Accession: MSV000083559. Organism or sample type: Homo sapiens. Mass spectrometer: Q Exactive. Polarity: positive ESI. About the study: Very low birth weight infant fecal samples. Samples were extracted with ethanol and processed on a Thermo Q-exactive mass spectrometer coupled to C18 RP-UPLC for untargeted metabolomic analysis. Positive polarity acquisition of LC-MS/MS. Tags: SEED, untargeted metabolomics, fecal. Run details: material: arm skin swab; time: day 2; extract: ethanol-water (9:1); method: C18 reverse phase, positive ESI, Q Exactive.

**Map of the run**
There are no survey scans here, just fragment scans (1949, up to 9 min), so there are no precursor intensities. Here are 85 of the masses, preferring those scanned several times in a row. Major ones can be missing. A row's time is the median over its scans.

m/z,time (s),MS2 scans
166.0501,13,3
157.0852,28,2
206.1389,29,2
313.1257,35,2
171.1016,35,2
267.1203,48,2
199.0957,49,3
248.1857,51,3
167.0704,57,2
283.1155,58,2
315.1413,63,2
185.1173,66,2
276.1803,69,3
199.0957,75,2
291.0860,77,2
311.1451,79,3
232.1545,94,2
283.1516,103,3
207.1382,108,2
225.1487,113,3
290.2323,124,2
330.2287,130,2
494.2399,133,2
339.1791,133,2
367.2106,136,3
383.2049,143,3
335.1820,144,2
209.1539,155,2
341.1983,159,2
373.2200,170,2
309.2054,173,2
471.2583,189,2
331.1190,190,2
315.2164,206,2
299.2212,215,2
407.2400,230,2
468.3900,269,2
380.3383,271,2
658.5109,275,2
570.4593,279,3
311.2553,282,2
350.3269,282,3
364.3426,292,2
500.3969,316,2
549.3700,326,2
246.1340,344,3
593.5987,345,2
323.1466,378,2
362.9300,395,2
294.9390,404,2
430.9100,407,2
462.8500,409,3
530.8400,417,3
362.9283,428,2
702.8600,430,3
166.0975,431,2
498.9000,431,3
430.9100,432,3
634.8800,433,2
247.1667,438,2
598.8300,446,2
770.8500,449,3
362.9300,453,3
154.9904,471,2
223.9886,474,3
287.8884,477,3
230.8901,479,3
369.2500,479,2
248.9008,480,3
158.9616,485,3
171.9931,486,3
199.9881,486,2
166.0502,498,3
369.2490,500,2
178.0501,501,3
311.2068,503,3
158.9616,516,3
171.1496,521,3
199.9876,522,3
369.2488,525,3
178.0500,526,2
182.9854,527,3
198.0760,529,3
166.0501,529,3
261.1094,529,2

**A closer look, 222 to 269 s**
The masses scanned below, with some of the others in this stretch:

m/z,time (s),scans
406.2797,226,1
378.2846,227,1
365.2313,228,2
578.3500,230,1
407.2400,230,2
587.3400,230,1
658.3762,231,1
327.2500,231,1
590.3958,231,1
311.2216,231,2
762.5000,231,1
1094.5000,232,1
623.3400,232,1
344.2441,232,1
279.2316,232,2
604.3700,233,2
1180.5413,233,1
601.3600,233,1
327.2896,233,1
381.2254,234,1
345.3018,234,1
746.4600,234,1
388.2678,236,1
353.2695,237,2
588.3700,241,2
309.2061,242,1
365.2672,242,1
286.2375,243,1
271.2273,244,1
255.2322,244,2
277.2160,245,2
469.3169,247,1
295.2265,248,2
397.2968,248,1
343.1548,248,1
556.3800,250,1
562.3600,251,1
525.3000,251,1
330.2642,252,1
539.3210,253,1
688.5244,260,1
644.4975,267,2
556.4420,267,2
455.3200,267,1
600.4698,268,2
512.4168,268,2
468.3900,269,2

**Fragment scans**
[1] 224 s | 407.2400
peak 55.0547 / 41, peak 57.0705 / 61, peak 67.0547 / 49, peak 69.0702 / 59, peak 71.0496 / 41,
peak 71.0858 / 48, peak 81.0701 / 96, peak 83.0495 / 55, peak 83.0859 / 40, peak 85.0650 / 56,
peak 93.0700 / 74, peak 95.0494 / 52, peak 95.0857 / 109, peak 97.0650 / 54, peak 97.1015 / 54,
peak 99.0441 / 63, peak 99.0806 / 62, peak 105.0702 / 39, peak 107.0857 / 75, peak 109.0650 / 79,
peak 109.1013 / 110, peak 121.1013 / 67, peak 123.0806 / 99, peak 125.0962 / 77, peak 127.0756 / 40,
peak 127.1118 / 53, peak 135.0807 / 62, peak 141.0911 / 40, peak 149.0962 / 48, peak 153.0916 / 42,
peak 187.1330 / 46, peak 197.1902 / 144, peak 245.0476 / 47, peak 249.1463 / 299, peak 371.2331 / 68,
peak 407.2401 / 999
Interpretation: Tentative composition C21H36NaO6+. This ion alone may not settle the call.
Annotated peaks:
407.2401: C21H36NaO6+ precursor
249.1463: C13H22NaO3+
197.1902: C13H25O+
187.1330: C10H19O3+
153.0916: C9H13O2+
149.0962: C10H13O+
141.0911: C8H13O2+
127.1118: C8H15O+
127.0756: C7H11O2+
109.1013: C8H13+
109.0650: C7H9O+
107.0857: C8H11+
105.0702: C8H9+
99.0806: C6H11O+
99.0441: C5H7O2+
97.1015: C7H13+
97.0650: C6H9O+
95.0857: C7H11+
95.0494: C6H7O+
93.0700: C7H9+
85.0650: C5H9O+
83.0859: C6H11+
83.0495: C5H7O+
81.0701: C6H9+
71.0858: C5H11+
71.0496: C4H7O+
69.0702: C5H9+
67.0547: C5H7+
57.0705: C4H9+
55.0547: C4H7+

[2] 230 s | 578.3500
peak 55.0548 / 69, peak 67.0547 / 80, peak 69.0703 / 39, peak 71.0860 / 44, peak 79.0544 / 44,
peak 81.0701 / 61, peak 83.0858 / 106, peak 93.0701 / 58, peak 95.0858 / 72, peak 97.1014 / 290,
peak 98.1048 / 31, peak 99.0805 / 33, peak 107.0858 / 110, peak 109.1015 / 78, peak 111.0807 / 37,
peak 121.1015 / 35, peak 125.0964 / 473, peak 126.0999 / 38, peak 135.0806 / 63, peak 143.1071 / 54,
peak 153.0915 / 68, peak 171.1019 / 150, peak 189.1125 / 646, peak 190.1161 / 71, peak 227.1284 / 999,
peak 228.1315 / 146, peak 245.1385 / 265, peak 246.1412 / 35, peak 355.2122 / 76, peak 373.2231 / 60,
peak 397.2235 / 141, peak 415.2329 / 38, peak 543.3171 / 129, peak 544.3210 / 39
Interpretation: Tentative composition C28H52NO11+.
Annotated peaks:
543.3171: C28H47O10+ (H2O + NH3 lost)
373.2231: C19H33O7+
355.2122: C19H31O6+
245.1385: C12H21O5+
227.1284: C12H19O4+
189.1125: C9H17O4+
171.1019: C9H15O3+
153.0915: C9H13O2+
143.1071: C8H15O2+
109.1015: C8H13+
107.0858: C8H11+
97.1014: C7H13+
95.0858: C7H11+
93.0701: C7H9+
83.0858: C6H11+
81.0701: C6H9+
79.0544: C6H7+
71.0860: C5H11+
67.0547: C5H7+
55.0548: C4H7+

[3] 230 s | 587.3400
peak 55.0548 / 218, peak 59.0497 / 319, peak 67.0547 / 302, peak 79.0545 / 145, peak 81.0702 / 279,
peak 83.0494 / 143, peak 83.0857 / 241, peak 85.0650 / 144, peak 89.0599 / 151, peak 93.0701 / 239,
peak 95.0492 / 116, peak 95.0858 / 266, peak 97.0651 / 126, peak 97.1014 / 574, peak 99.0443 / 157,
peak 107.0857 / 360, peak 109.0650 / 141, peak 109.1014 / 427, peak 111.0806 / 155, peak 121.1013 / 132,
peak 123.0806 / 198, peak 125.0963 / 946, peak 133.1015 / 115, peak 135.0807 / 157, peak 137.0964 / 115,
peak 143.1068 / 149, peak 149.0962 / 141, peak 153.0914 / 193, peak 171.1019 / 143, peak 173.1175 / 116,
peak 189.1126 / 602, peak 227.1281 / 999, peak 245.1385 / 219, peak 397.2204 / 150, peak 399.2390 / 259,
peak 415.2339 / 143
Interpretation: Tentative composition C30H51O11+.
Annotated peaks:
415.2339: C21H35O8+
399.2390: C21H35O7+
397.2204: C21H33O7+
245.1385: C12H21O5+
227.1281: C12H19O4+
189.1126: C9H17O4+
173.1175: C9H17O3+
171.1019: C9H15O3+
153.0914: C9H13O2+
149.0962: C10H13O+
143.1068: C8H15O2+
137.0964: C9H13O+
133.1015: C10H13+
111.0806: C7H11O+
109.1014: C8H13+
109.0650: C7H9O+
107.0857: C8H11+
99.0443: C5H7O2+
97.1014: C7H13+
97.0651: C6H9O+
95.0858: C7H11+
95.0492: C6H7O+
93.0701: C7H9+
89.0599: C4H9O2+
85.0650: C5H9O+
83.0857: C6H11+
83.0494: C5H7O+
81.0702: C6H9+
79.0545: C6H7+
67.0547: C5H7+
59.0497: C3H7O+
55.0548: C4H7+

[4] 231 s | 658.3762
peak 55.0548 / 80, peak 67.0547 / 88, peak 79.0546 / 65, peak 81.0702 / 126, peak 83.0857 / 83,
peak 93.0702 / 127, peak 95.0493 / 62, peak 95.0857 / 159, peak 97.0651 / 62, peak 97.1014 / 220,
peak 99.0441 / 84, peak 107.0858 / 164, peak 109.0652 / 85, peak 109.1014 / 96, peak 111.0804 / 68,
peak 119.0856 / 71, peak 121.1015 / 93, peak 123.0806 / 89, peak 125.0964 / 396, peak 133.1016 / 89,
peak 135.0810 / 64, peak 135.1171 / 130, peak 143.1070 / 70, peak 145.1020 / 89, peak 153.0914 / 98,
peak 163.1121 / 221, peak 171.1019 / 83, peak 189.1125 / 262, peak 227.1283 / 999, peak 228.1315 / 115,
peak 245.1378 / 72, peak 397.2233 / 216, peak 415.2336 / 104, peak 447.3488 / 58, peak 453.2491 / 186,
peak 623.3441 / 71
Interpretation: Tentative composition C33H56NO12+. This scan alone may not settle the call.
Annotated peaks:
623.3441: C33H51O11+ (H2O + NH3 lost)
453.2491: C24H37O8+
447.3488: C28H47O4+
415.2336: C21H35O8+
397.2233: C21H33O7+
245.1378: C12H21O5+
227.1283: C12H19O4+
189.1125: C9H17O4+
171.1019: C9H15O3+
163.1121: C11H15O+
153.0914: C9H13O2+
145.1020: C11H13+
143.1070: C8H15O2+
135.1171: C10H15+
133.1016: C10H13+
119.0856: C9H11+
111.0804: C7H11O+
109.1014: C8H13+
109.0652: C7H9O+
107.0858: C8H11+
99.0441: C5H7O2+
97.1014: C7H13+
97.0651: C6H9O+
95.0857: C7H11+
95.0493: C6H7O+
93.0702: C7H9+
83.0857: C6H11+
81.0702: C6H9+
79.0546: C6H7+
67.0547: C5H7+
55.0548: C4H7+

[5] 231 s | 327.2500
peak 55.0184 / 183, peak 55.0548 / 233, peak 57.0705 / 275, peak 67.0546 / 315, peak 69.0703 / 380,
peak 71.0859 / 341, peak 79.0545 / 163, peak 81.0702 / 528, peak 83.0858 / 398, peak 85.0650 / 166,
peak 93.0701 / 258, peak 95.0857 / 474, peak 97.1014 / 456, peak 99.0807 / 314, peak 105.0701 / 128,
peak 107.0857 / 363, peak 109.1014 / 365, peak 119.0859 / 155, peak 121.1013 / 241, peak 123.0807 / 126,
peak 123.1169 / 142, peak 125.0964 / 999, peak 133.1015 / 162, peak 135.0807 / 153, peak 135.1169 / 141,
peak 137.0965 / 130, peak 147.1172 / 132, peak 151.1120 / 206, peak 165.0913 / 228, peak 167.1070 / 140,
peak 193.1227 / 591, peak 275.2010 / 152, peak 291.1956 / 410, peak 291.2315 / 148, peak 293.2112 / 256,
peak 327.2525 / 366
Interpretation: Tentative composition C19H35O4+.
Annotated peaks:
327.2525: C19H35O4+ precursor
293.2112: C18H29O3+
291.2315: C19H31O2+ (2 H2O lost)
275.2010: C18H27O2+
167.1070: C10H15O2+
165.0913: C10H13O2+
151.1120: C10H15O+
147.1172: C11H15+
137.0965: C9H13O+
135.1169: C10H15+
133.1015: C10H13+
123.1169: C9H15+
119.0859: C9H11+
109.1014: C8H13+
107.0857: C8H11+
105.0701: C8H9+
99.0807: C6H11O+
97.1014: C7H13+
95.0857: C7H11+
93.0701: C7H9+
85.0650: C5H9O+
83.0858: C6H11+
81.0702: C6H9+
79.0545: C6H7+
71.0859: C5H11+
69.0703: C5H9+
67.0546: C5H7+
57.0705: C4H9+
55.0548: C4H7+
55.0184: C3H3O+

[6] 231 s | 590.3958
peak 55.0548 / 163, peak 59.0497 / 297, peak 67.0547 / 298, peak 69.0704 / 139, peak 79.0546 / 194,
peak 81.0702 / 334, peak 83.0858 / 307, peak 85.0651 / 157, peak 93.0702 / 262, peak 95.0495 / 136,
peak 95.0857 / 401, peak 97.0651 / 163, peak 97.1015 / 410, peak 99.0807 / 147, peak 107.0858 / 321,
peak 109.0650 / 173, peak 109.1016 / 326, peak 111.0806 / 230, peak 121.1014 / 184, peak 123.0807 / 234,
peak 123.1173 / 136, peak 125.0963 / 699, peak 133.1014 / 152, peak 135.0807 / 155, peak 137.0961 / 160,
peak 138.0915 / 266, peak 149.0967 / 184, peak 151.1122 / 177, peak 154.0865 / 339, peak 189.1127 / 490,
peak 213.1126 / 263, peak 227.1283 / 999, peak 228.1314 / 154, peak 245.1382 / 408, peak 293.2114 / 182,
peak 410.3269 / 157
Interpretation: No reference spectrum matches. Tentative formulas, best first: C34H57NO5P+, score 0.11. Low-mass fragments fit 133.1014 C10H13+, 123.1173 C9H15+, 109.1016 C8H13+, 107.0858 C8H11+, 97.1015 C7H13+, 95.0857 C7H11+, 93.0702 C7H9+, 83.0858 C6H11+, 81.0702 C6H9+, 79.0546 C6H7+, 69.0704 C5H9+, 67.0547 C5H7+, 59.0497 C3H7O+, 55.0548 C4H7+.

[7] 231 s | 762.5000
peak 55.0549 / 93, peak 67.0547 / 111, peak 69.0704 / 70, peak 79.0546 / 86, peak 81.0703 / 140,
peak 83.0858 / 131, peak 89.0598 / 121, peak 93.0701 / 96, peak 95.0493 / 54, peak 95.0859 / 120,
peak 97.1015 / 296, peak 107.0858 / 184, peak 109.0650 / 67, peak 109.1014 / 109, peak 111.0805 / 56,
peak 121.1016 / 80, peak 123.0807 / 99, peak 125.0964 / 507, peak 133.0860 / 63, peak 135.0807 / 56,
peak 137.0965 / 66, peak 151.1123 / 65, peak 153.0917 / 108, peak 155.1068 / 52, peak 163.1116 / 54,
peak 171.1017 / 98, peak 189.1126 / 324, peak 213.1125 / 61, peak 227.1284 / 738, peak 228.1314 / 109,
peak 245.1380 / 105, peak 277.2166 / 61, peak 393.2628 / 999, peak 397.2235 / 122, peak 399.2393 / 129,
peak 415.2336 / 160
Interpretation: Ion C39H72NO13+, likely [M+NH4]+ of C39H68O13; structure open.
Annotated peaks:
415.2336: C21H35O8+
399.2393: C21H35O7+
397.2235: C21H33O7+
393.2628: C23H37O5+
277.2166: C18H29O2+
245.1380: C12H21O5+
227.1284: C12H19O4+
213.1125: C11H17O4+
189.1126: C9H17O4+
171.1017: C9H15O3+
163.1116: C11H15O+
155.1068: C9H15O2+
153.0917: C9H13O2+
151.1123: C10H15O+
137.0965: C9H13O+
133.0860: C6H13O3+
111.0805: C7H11O+
109.1014: C8H13+
109.0650: C7H9O+
107.0858: C8H11+
97.1015: C7H13+
95.0859: C7H11+
95.0493: C6H7O+
93.0701: C7H9+
89.0598: C4H9O2+
83.0858: C6H11+
81.0703: C6H9+
79.0546: C6H7+
69.0704: C5H9+
67.0547: C5H7+
55.0549: C4H7+

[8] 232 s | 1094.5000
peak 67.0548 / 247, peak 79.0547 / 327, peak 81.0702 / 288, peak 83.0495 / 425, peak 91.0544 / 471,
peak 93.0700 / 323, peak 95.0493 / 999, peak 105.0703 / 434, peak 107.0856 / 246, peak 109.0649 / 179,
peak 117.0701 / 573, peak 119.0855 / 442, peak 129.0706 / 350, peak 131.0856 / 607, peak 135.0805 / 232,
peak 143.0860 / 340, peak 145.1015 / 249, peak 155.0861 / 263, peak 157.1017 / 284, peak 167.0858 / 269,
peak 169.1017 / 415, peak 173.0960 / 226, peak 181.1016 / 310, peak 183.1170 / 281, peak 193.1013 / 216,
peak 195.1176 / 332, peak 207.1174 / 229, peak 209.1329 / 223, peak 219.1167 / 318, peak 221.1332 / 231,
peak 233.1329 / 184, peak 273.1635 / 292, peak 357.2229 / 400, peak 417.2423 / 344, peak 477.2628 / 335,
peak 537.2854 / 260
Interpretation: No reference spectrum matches. Formula: undetermined. Low-mass fragments fit 169.1017 C13H13+, 157.1017 C12H13+, 155.0861 C12H11+, 145.1015 C11H13+, 143.0860 C11H11+, 131.0856 C10H11+, 129.0706 C10H9+, 119.0855 C9H11+, 117.0701 C9H9+, 107.0856 C8H11+, 105.0703 C8H9+, 93.0700 C7H9+, 91.0544 C7H7+, 81.0702 C6H9+, 79.0547 C6H7+, 67.0548 C5H7+.

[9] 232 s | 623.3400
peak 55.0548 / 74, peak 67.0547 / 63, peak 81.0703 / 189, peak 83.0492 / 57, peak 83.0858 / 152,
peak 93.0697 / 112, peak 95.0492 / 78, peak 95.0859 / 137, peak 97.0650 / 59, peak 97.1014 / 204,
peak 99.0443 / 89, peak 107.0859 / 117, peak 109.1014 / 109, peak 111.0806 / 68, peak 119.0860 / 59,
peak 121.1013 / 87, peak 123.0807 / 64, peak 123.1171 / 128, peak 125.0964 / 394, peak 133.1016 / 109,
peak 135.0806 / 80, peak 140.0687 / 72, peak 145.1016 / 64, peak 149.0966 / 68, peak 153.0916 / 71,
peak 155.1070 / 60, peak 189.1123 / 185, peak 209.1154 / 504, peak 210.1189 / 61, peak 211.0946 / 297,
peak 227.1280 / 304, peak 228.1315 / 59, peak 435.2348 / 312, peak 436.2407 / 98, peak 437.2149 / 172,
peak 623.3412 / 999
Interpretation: Ion C31H52NaO11+, likely [M+Na]+ of C31H52O11; structure open.
Annotated peaks:
623.3412: C31H52NaO11+ precursor
435.2348: C22H36NaO7+
227.1280: C12H19O4+
211.0946: C9H16NaO4+
209.1154: C10H18NaO3+
189.1123: C9H17O4+
155.1070: C9H15O2+
153.0916: C9H13O2+
149.0966: C10H13O+
145.1016: C11H13+
133.1016: C10H13+
123.1171: C9H15+
119.0860: C9H11+
111.0806: C7H11O+
109.1014: C8H13+
107.0859: C8H11+
99.0443: C5H7O2+
97.1014: C7H13+
97.0650: C6H9O+
95.0859: C7H11+
95.0492: C6H7O+
93.0697: C7H9+
83.0858: C6H11+
83.0492: C5H7O+
81.0703: C6H9+
67.0547: C5H7+
55.0548: C4H7+

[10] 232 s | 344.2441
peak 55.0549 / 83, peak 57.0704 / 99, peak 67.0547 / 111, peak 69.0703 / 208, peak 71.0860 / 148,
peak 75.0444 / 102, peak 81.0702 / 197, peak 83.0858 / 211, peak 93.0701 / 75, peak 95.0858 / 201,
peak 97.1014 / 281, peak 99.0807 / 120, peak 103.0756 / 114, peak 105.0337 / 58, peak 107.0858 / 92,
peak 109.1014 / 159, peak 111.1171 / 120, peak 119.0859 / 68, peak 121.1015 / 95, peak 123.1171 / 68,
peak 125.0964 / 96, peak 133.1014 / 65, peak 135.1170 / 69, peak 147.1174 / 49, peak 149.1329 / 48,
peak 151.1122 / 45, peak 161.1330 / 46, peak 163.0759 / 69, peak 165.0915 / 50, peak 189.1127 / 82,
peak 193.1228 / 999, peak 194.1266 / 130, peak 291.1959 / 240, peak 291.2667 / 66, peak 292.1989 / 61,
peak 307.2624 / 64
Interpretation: Tentative composition C18H34NO5+.
Annotated peaks:
291.1959: C18H27O3+ (2 H2O + NH3 lost)
189.1127: C9H17O4+
165.0915: C10H13O2+
163.0759: C10H11O2+
161.1330: C12H17+
151.1122: C10H15O+
149.1329: C11H17+
147.1174: C11H15+
135.1170: C10H15+
133.1014: C10H13+
123.1171: C9H15+
119.0859: C9H11+
111.1171: C8H15+
109.1014: C8H13+
107.0858: C8H11+
105.0337: C7H5O+
103.0756: C5H11O2+
99.0807: C6H11O+
97.1014: C7H13+
95.0858: C7H11+
93.0701: C7H9+
83.0858: C6H11+
81.0702: C6H9+
75.0444: C3H7O2+
71.0860: C5H11+
69.0703: C5H9+
67.0547: C5H7+
57.0704: C4H9+
55.0549: C4H7+

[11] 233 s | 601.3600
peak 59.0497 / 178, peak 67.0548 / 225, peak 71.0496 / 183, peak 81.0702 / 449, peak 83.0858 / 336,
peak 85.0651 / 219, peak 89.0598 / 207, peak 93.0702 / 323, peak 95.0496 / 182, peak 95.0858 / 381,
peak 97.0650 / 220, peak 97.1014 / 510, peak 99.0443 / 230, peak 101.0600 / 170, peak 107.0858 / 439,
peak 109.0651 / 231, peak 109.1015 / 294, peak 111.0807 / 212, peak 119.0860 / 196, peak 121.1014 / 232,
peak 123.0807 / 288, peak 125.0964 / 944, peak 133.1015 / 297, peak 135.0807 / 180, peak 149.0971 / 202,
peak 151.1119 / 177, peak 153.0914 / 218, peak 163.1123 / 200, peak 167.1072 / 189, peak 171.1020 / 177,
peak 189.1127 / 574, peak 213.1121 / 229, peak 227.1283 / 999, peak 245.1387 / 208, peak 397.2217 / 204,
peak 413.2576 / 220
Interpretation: Comes out with scan 9, and the two masses fit one molecule, C31H52O11, as [M+Na]+ there and [M+H]+ here. The ion is then C31H53O11+.
Annotated peaks:
397.2217: C21H33O7+
245.1387: C12H21O5+
227.1283: C12H19O4+
213.1121: C11H17O4+
189.1127: C9H17O4+
171.1020: C9H15O3+
167.1072: C10H15O2+
163.1123: C11H15O+
153.0914: C9H13O2+
151.1119: C10H15O+
149.0971: C10H13O+
133.1015: C10H13+
119.0860: C9H11+
111.0807: C7H11O+
109.1015: C8H13+
109.0651: C7H9O+
107.0858: C8H11+
101.0600: C5H9O2+
99.0443: C5H7O2+
97.1014: C7H13+
97.0650: C6H9O+
95.0858: C7H11+
95.0496: C6H7O+
93.0702: C7H9+
89.0598: C4H9O2+
85.0651: C5H9O+
83.0858: C6H11+
81.0702: C6H9+
71.0496: C4H7O+
67.0548: C5H7+
59.0497: C3H7O+

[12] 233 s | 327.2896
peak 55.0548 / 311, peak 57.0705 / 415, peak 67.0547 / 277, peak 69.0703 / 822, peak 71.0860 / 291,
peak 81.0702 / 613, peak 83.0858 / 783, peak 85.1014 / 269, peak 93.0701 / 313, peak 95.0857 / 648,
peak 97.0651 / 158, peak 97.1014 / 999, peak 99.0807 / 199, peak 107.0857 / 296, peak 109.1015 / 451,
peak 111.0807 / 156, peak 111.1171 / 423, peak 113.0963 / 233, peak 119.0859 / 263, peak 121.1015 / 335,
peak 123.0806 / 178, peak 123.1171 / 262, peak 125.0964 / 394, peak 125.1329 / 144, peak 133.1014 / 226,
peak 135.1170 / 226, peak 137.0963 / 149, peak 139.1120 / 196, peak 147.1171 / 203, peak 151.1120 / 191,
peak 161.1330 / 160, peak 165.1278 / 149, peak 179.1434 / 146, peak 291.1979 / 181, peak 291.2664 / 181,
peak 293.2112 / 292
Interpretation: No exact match. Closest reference: FA 18:2;O ([M+H]+ 297.2424), shifted by +30.0470 (+C2H6). So [M+H]+ of C20H38O3. The scaffold is a hypothesis.
Annotated peaks:
291.2664: C20H35O+ (2 H2O lost)
165.1278: C11H17O+
161.1330: C12H17+
147.1171: C11H15+
139.1120: C9H15O+
135.1170: C10H15+
133.1014: C10H13+
125.1329: C9H17+
123.1171: C9H15+
119.0859: C9H11+
113.0963: C7H13O+
111.1171: C8H15+
111.0807: C7H11O+
109.1015: C8H13+
107.0857: C8H11+
99.0807: C6H11O+
97.1014: C7H13+
97.0651: C6H9O+
95.0857: C7H11+
93.0701: C7H9+
85.1014: C6H13+
83.0858: C6H11+
81.0702: C6H9+
71.0860: C5H11+
69.0703: C5H9+
67.0547: C5H7+
57.0705: C4H9+
55.0548: C4H7+

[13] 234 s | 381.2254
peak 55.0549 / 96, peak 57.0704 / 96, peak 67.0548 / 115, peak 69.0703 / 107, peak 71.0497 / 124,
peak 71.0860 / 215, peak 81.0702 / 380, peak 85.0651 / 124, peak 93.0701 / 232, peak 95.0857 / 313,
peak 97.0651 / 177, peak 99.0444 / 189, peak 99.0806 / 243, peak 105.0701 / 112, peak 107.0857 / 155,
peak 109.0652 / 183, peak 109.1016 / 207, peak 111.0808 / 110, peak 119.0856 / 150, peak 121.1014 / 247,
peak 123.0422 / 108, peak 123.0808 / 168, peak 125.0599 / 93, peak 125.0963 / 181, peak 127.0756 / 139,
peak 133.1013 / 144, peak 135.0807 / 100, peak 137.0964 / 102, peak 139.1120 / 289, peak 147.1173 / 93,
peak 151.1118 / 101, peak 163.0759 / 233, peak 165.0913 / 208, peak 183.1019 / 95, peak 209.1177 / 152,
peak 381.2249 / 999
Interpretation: The ion is C19H34NaO6+. This ion alone may not settle the call.
Annotated peaks:
381.2249: C19H34NaO6+ precursor
209.1177: C12H17O3+
183.1019: C10H15O3+
165.0913: C10H13O2+
163.0759: C10H11O2+
151.1118: C10H15O+
147.1173: C11H15+
139.1120: C9H15O+
137.0964: C9H13O+
133.1013: C10H13+
127.0756: C7H11O2+
125.0599: C7H9O2+
123.0422: C5H8NaO2+
119.0856: C9H11+
111.0808: C7H11O+
109.1016: C8H13+
109.0652: C7H9O+
107.0857: C8H11+
105.0701: C8H9+
99.0806: C6H11O+
99.0444: C5H7O2+
97.0651: C6H9O+
95.0857: C7H11+
93.0701: C7H9+
85.0651: C5H9O+
81.0702: C6H9+
71.0860: C5H11+
71.0497: C4H7O+
69.0703: C5H9+
67.0548: C5H7+
57.0704: C4H9+
55.0549: C4H7+

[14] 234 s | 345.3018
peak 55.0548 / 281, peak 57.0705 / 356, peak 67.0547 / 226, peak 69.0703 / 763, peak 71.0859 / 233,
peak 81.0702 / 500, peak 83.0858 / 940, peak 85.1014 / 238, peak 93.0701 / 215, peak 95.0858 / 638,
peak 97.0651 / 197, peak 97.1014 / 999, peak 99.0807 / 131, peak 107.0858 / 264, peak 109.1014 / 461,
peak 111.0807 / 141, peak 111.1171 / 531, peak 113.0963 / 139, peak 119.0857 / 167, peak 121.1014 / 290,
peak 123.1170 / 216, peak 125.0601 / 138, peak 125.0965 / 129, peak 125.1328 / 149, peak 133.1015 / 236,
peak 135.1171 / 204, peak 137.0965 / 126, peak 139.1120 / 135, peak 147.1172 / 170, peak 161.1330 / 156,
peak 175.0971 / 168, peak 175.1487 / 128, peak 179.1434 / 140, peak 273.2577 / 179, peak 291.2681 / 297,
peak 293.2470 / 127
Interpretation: Ion C20H41O4+, likely [M+H]+ of C20H40O4; structure open. Class: Fatty Acyls.
Annotated peaks:
293.2470: C19H33O2+
291.2681: C20H35O+ (3 H2O lost)
273.2577: C20H33+
179.1434: C12H19O+
175.1487: C13H19+
175.0971: C8H15O4+
161.1330: C12H17+
147.1172: C11H15+
139.1120: C9H15O+
137.0965: C9H13O+
135.1171: C10H15+
133.1015: C10H13+
125.1328: C9H17+
125.0601: C7H9O2+
123.1170: C9H15+
119.0857: C9H11+
113.0963: C7H13O+
111.1171: C8H15+
111.0807: C7H11O+
109.1014: C8H13+
107.0858: C8H11+
99.0807: C6H11O+
97.1014: C7H13+
97.0651: C6H9O+
95.0858: C7H11+
93.0701: C7H9+
85.1014: C6H13+
83.0858: C6H11+
81.0702: C6H9+
71.0859: C5H11+
69.0703: C5H9+
67.0547: C5H7+
57.0705: C4H9+
55.0548: C4H7+

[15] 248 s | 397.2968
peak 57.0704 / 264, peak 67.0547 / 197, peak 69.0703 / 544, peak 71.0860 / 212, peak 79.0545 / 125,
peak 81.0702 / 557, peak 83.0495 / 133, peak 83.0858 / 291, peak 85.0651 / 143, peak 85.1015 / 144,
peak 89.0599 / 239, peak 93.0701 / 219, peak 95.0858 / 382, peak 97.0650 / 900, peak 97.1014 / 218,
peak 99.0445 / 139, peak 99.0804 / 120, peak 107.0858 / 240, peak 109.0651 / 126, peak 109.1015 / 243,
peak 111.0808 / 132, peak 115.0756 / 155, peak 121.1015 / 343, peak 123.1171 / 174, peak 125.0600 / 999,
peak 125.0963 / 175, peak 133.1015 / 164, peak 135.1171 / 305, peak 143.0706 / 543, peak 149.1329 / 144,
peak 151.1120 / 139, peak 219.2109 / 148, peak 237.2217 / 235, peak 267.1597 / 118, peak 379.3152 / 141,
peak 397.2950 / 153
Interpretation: Tentative composition C23H41O5+.
Annotated peaks:
397.2950: C23H41O5+ precursor
267.1597: C15H23O4+
237.2217: C16H29O+
219.2109: C16H27+
151.1120: C10H15O+
149.1329: C11H17+
143.0706: C7H11O3+
135.1171: C10H15+
133.1015: C10H13+
125.0600: C7H9O2+
123.1171: C9H15+
115.0756: C6H11O2+
111.0808: C7H11O+
109.1015: C8H13+
109.0651: C7H9O+
107.0858: C8H11+
99.0804: C6H11O+
99.0445: C5H7O2+
97.1014: C7H13+
97.0650: C6H9O+
95.0858: C7H11+
93.0701: C7H9+
85.1015: C6H13+
85.0651: C5H9O+
83.0858: C6H11+
83.0495: C5H7O+
81.0702: C6H9+
79.0545: C6H7+
71.0860: C5H11+
69.0703: C5H9+
67.0547: C5H7+
57.0704: C4H9+

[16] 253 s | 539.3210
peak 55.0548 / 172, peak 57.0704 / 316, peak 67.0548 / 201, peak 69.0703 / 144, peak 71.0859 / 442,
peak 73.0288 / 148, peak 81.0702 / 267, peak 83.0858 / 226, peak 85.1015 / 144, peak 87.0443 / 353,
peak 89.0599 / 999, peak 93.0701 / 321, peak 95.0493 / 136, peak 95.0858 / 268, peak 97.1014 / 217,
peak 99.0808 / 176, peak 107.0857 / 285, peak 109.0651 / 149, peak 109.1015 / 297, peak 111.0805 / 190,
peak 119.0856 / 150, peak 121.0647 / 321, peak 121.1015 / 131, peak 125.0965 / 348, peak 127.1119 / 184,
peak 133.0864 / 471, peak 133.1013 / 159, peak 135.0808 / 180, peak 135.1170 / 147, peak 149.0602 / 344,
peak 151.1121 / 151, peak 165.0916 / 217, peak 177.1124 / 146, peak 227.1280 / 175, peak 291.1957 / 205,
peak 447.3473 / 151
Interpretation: Tentative composition C27H48NaO9+.
Annotated peaks:
227.1280: C12H19O4+
177.1124: C8H17O4+
165.0916: C10H13O2+
151.1121: C10H15O+
149.0602: C9H9O2+
135.1170: C10H15+
133.1013: C10H13+
133.0864: C6H13O3+
127.1119: C8H15O+
121.0647: C8H9O+
119.0856: C9H11+
111.0805: C7H11O+
109.1015: C8H13+
109.0651: C7H9O+
107.0857: C8H11+
99.0808: C6H11O+
97.1014: C7H13+
95.0858: C7H11+
95.0493: C6H7O+
93.0701: C7H9+
89.0599: C4H9O2+
87.0443: C4H7O2+
85.1015: C6H13+
83.0858: C6H11+
81.0702: C6H9+
73.0288: C3H5O2+
71.0859: C5H11+
69.0703: C5H9+
67.0548: C5H7+
57.0704: C4H9+
55.0548: C4H7+

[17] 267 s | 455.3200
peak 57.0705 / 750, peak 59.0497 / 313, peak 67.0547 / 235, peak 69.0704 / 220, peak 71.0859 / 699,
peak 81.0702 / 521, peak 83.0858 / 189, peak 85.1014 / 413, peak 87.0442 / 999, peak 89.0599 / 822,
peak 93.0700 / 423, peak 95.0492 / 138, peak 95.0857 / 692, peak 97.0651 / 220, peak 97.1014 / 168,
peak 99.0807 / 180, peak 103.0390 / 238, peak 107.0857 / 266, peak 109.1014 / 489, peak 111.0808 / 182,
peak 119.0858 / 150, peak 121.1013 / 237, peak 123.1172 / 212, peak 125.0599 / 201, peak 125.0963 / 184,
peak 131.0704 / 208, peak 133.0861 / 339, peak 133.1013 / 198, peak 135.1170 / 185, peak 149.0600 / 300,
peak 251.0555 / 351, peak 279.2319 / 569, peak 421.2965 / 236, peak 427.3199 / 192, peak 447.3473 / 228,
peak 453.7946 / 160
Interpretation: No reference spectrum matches. Formula: undetermined. Low-mass fragments fit 135.1170 C10H15+, 133.1013 C10H13+, 123.1172 C9H15+, 119.0858 C9H11+, 109.1014 C8H13+, 107.0857 C8H11+, 103.0390 C4H7O3+, 97.1014 C7H13+, 95.0857 C7H11+, 93.0700 C7H9+, 89.0599 C4H9O2+, 87.0442 C4H7O2+, 85.1014 C6H13+, 83.0858 C6H11+, 81.0702 C6H9+, 71.0859 C5H11+, 69.0704 C5H9+, 67.0547 C5H7+, 59.0497 C3H7O+, 57.0705 C4H9+.

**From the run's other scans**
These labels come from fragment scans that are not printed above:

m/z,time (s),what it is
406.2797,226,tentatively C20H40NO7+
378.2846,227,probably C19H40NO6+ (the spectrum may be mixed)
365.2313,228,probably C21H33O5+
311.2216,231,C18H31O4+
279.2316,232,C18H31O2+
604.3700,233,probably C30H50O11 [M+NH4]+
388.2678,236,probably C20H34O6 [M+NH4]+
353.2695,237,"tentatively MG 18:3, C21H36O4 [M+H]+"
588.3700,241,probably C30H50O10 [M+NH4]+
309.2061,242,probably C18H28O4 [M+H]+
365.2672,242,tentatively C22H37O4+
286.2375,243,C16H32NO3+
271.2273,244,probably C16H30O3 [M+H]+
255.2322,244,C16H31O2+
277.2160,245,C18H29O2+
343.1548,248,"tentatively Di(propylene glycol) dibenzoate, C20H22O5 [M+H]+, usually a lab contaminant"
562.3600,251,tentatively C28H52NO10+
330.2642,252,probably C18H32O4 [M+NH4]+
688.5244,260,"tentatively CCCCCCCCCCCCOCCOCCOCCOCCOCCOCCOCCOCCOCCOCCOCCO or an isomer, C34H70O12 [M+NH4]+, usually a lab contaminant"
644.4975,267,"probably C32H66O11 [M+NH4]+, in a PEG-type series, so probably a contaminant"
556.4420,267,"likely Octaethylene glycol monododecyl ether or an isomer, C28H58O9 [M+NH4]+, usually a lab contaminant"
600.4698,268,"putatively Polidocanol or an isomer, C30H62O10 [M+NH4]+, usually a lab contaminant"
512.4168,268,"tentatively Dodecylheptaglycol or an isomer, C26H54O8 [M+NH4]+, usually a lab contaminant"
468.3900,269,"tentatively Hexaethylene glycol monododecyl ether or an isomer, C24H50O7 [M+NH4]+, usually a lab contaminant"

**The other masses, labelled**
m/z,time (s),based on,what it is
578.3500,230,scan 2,tentatively C28H52NO11+
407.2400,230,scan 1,tentatively C21H36NaO6+
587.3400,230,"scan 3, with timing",probably [M+H]+ of the molecule that gives 604.3700 (C30H50O11)
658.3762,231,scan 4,tentatively C33H56NO12+
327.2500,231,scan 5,tentatively C19H35O4+
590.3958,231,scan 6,unknown
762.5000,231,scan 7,probably C39H68O13 [M+NH4]+
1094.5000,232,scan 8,unknown
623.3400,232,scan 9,probably C31H52O11 [M+Na]+
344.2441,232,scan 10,tentatively C18H34NO5+
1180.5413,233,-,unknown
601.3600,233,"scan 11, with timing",probably [M+H]+ of the molecule that gives 623.3400 (C31H52O11)
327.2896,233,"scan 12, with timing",probably [M+H-H2O]+ of the molecule that gives 345.3018 (C20H40O4)
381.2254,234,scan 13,probably C19H34NaO6+
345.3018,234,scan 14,probably C20H40O4 [M+H]+
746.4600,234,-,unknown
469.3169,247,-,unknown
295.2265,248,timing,probably [M+H-H2O]+ of the molecule that gives 330.2642 (C18H32O4)
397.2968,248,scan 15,tentatively C23H41O5+
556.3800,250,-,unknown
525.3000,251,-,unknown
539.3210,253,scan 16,tentatively C27H48NaO9+
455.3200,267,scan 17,unknown

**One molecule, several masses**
- At 232 s, 2 masses probably come from one molecule, C31H52O11: 623.3400 [M+Na]+ and 601.3600 [M+H]+.
- At 233 s, 2 masses probably come from one molecule, C30H50O11: 604.3700 [M+NH4]+ and 587.3400 [M+H]+.
- At 234 s, 2 masses probably come from one molecule, C20H40O4: 345.3018 [M+H]+ and 327.2896 [M+H-H2O]+.
- At 252 s, 2 masses probably come from one molecule, C18H32O4: 330.2642 [M+NH4]+ and 295.2265 [M+H-H2O]+.